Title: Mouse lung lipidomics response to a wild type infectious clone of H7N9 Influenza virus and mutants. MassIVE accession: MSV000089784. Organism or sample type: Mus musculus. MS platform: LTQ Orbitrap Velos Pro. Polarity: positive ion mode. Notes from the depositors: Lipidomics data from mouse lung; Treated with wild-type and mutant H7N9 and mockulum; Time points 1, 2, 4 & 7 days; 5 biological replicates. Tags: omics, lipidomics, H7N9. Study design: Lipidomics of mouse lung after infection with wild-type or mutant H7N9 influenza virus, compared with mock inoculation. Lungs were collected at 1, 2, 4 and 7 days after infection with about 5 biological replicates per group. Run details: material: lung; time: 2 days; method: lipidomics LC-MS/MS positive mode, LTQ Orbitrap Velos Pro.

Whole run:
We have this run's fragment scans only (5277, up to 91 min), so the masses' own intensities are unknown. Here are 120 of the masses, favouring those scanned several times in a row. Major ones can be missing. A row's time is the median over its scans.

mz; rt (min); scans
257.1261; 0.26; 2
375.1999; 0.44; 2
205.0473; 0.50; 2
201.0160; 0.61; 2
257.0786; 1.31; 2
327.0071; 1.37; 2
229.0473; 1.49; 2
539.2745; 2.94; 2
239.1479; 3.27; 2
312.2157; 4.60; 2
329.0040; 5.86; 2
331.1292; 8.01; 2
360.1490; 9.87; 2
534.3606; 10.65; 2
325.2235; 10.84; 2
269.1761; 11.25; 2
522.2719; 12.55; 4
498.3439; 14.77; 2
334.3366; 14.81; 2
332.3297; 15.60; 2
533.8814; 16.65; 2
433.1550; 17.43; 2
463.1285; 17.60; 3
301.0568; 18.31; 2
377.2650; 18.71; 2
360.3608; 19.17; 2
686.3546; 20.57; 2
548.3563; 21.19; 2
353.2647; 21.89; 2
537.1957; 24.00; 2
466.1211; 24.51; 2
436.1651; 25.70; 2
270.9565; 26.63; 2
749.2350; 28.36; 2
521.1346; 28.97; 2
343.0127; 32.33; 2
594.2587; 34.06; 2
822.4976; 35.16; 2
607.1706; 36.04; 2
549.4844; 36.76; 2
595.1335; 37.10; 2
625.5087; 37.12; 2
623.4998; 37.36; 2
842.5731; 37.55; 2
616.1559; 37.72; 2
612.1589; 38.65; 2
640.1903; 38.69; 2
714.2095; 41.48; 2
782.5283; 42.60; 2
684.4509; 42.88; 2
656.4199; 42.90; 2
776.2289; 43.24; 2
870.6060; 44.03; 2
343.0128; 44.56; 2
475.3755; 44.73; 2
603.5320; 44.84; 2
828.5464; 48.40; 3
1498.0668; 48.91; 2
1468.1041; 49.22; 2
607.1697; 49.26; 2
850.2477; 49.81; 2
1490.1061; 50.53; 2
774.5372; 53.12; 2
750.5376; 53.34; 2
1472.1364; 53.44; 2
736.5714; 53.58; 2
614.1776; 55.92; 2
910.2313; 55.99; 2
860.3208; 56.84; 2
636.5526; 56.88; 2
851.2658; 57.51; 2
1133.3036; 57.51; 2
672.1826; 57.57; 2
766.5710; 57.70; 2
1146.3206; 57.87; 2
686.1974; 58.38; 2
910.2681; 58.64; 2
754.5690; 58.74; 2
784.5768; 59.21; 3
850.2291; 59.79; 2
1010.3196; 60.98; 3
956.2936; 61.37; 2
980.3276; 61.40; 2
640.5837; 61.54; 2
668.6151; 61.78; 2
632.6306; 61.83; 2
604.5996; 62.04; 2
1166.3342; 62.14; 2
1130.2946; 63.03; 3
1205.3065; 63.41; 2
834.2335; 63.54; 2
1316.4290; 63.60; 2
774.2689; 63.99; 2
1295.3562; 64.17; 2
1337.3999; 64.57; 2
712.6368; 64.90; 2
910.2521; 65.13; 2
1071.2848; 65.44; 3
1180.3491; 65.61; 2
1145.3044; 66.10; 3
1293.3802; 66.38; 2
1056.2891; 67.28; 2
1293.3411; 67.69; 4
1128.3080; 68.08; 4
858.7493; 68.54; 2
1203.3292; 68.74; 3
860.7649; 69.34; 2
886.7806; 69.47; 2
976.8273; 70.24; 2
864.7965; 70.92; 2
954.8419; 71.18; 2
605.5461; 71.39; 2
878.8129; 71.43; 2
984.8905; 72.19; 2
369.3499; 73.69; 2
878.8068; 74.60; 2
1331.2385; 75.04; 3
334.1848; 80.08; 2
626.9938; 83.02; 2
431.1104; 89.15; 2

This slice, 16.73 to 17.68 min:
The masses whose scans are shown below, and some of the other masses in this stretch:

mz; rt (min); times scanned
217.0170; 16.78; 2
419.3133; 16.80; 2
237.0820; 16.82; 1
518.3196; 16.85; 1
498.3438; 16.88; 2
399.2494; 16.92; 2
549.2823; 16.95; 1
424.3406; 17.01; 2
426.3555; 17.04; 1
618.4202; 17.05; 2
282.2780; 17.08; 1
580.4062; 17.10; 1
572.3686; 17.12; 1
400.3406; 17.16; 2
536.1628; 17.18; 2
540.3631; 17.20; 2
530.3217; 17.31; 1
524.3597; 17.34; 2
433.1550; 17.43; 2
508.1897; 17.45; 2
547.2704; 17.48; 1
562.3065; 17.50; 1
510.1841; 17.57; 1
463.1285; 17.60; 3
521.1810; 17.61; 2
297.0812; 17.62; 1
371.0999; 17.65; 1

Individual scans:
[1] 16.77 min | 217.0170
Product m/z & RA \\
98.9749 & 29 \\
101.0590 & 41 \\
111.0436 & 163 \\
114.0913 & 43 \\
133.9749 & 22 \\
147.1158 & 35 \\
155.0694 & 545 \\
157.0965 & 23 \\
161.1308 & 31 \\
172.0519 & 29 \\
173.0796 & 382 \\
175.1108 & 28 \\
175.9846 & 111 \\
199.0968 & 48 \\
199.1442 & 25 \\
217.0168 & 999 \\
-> No confident formula. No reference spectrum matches.

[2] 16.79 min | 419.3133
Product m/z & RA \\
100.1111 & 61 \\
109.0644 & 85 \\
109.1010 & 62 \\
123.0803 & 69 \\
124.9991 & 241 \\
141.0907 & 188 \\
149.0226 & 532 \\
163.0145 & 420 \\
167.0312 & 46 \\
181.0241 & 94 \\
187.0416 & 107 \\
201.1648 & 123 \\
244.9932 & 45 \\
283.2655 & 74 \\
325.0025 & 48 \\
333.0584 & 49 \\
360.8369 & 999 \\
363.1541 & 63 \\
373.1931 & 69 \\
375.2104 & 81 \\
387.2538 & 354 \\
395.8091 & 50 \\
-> By mass alone: 141.0907 C8H13O2+, 123.0803 C8H11O+, 109.1010 C8H13+, 100.1111 C6H14N+. No confident formula. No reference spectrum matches.

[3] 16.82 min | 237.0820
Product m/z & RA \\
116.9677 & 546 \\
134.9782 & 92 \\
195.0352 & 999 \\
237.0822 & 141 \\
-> Likely inorganic or metal-containing ion.

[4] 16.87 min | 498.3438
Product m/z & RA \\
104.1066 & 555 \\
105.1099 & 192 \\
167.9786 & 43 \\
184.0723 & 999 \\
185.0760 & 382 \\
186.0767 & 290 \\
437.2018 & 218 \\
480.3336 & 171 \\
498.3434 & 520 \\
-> Ion formula probably C24H51NO7P+. The selected precursor is its M+2 isotope peak.

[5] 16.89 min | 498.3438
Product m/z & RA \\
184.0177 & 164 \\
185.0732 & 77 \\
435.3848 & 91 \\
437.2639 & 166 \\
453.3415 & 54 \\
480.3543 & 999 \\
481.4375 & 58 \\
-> Ion formula probably C24H51NO7P+. The selected precursor is its M+2 isotope peak.

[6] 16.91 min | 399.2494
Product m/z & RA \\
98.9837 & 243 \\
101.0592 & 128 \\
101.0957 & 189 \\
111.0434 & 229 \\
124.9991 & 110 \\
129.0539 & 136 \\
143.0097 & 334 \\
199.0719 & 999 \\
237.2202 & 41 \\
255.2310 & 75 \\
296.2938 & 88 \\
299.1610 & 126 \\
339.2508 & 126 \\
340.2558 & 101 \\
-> Likely Tri(butoxyethyl)phosphate, CCCCOCCOP(=O)(OCCOCCCC)OCCOCCCC or a close isomer (C18H39O7P, [M+H]+). Class: Organic phosphoric acids and derivatives.
Structure candidates for C18H39O7P [M+H]+, most likely first:
  Tri(butoxyethyl)phosphate, CCCCOCCOP(=O)(OCCOCCCC)OCCOCCCC 0.44
  none of these 0.56
Assigned peaks:
  299.1610 C12H28O6P+
  255.2310 C16H31O2+
  237.2202 C16H29O+
  199.0719 C6H16O5P+
  143.0097 C2H8O5P+
  129.0539 C6H9O3+
  124.9991 C2H6O4P+
  111.0434 C6H7O2+
  101.0957 C6H13O+
  101.0592 C5H9O2+
  98.9837 H4O4P+

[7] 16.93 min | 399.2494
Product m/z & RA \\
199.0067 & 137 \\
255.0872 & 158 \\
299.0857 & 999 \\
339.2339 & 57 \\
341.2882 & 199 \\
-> The ion is C18H40O7P+. This scan alone may not settle the call. Much of the strong signal is not assigned to this ion.

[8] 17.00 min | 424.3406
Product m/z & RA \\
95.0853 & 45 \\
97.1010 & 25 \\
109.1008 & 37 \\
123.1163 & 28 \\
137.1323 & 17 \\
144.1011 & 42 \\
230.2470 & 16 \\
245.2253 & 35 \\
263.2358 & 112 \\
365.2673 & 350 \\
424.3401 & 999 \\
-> Ion formula probably C25H46NO4+.
Assigned peaks:
  424.3401 C25H46NO4+ precursor
  365.2673 C22H37O4+ (C3H9N lost)
  263.2358 C18H31O+
  245.2253 C18H29+
  230.2470 C14H32NO+
  144.1011 C7H14NO2+
  137.1323 C10H17+
  123.1163 C9H15+
  109.1008 C8H13+
  97.1010 C7H13+
  95.0853 C7H11+

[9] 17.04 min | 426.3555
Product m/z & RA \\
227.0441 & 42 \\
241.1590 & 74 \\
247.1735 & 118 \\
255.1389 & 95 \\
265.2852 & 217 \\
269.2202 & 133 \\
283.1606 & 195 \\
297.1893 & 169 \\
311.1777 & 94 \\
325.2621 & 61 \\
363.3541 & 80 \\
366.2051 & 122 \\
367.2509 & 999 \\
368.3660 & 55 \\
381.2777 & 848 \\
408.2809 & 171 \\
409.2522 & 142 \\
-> Ion formula probably C25H48NO4+. This scan alone may not settle the call. Much of the strong signal is not assigned to this ion.

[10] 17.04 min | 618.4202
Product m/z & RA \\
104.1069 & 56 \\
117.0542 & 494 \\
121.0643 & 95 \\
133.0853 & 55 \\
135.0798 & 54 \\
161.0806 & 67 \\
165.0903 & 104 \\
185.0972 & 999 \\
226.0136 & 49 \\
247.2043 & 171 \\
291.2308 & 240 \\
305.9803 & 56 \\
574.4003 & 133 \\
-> By mass alone: 117.0542 C5H9O3+, 104.1069 C5H14NO+. No confident formula. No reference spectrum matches.

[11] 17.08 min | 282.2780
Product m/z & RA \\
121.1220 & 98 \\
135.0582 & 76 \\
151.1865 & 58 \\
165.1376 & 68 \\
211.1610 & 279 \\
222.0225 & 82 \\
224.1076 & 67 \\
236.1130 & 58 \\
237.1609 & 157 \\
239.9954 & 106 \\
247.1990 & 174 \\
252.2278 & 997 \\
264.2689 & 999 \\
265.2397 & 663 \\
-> The ion is C18H36NO+. Much of the strong signal is not assigned to this ion.

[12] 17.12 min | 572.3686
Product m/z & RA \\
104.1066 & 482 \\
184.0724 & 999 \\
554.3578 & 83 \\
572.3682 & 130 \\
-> Lipid: LPC 22:4 (C30H54NO7P, [M+H]+).
Assigned peaks:
  572.3682 C30H55NO7P+ precursor
  554.3578 C30H53NO6P+ (H2O lost)
  184.0724 C5H15NO4P+
  104.1066 C5H14NO+

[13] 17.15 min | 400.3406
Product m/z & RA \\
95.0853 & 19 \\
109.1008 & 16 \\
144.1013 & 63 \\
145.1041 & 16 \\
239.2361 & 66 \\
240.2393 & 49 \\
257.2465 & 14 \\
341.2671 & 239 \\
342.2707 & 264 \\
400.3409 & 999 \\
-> The ion is C23H46NO4+.
Assigned peaks:
  400.3409 C23H46NO4+ precursor
  341.2671 C20H37O4+ (C3H9N lost)
  257.2465 C16H33O2+
  239.2361 C16H31O+
  144.1013 C7H14NO2+
  109.1008 C8H13+
  95.0853 C7H11+

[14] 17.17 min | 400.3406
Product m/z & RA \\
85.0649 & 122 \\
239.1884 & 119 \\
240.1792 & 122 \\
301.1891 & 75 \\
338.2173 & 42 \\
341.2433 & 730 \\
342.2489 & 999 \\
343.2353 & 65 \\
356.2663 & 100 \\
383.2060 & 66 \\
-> Ion formula probably C23H46NO4+. Much of the strong signal is not assigned to this ion.

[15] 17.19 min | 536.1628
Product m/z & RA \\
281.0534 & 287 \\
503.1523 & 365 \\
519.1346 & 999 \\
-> Likely siloxane background ion. This scan alone may not settle the call.

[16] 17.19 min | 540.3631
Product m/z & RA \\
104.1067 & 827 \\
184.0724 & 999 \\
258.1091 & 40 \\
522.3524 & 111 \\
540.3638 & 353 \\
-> Likely formula C26H54NO8P ([M+H]+, ion C26H55NO8P+). Class: Glycerophospholipids.
Assigned peaks:
  540.3638 C26H55NO8P+ precursor
  522.3524 C26H53NO7P+ (H2O lost)
  258.1091 C8H21NO6P+
  184.0724 C5H15NO4P+
  104.1067 C5H14NO+

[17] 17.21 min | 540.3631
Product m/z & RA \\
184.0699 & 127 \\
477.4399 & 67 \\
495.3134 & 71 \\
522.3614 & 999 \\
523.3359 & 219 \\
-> The ion is C26H55NO8P+. This scan alone may not settle the call. Much of the strong signal is not assigned to this ion.

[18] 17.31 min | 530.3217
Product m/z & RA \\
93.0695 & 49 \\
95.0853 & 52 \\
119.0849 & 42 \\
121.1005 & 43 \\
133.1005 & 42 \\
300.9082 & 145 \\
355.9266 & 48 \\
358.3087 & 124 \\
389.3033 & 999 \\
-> lysophosphatidylethanolamine; LPE 22:4; C27H48NO7P; [M+H]+. The chain is known only by its carbons and double bonds.
Assigned peaks:
  389.3033 C25H41O3+
  358.3087 C24H40NO+
  133.1005 C10H13+
  121.1005 C9H13+
  119.0849 C9H11+
  95.0853 C7H11+
  93.0695 C7H9+

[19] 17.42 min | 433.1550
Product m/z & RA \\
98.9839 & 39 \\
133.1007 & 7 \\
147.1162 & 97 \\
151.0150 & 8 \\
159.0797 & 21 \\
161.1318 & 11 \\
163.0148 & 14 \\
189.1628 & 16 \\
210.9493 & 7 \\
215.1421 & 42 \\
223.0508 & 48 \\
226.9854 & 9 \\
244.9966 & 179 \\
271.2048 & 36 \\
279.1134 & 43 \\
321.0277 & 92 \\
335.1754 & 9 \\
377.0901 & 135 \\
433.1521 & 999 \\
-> By mass alone: 161.1318 C12H17+, 147.1162 C11H15+. No confident formula. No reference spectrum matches.

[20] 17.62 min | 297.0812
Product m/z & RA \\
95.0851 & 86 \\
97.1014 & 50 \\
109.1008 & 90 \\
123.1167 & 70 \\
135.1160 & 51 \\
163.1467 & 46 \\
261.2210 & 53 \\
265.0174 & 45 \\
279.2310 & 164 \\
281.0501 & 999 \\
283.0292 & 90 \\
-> Likely siloxane background ion.

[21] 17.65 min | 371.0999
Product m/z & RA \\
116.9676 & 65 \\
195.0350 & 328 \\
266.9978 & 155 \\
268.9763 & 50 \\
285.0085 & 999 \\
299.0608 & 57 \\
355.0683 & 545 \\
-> Likely siloxane background ion.

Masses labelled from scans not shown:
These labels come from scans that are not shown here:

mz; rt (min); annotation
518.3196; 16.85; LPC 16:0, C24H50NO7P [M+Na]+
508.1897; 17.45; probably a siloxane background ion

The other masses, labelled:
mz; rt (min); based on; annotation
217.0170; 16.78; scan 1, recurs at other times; not assigned (perhaps background, or a peak's tail)
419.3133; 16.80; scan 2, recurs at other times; not assigned (perhaps background, or a peak's tail)
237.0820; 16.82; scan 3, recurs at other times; probably an inorganic or metal-containing ion (perhaps background, or a peak's tail)
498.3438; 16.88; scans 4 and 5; perhaps an isotope peak of C24H51NO7P+
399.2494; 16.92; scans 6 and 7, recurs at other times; likely Tri(butoxyethyl)phosphate or an isomer, C18H39O7P [M+H]+, usually a lab contaminant (perhaps background, or a peak's tail)
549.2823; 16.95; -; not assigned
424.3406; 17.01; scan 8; tentatively C25H46NO4+
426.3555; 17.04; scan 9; tentatively C25H48NO4+ (the spectrum may be mixed)
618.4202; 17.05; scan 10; not assigned
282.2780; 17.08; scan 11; probably C18H36NO+ (the spectrum may be mixed)
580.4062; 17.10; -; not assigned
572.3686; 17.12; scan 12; LPC 22:4, C30H54NO7P [M+H]+
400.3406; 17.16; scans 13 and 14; C23H46NO4+
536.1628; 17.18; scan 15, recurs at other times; probably a siloxane background ion (perhaps background, or a peak's tail)
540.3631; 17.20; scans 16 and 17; probably C26H54NO8P [M+H]+
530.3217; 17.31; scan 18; LPE 22:4, C27H48NO7P [M+H]+
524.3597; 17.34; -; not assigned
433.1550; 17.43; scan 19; not assigned
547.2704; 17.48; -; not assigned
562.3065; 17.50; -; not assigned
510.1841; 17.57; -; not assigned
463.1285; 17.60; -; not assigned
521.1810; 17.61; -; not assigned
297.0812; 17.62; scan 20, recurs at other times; probably a siloxane background ion (perhaps background, or a peak's tail)
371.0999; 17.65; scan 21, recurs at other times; probably a siloxane background ion (perhaps background, or a peak's tail)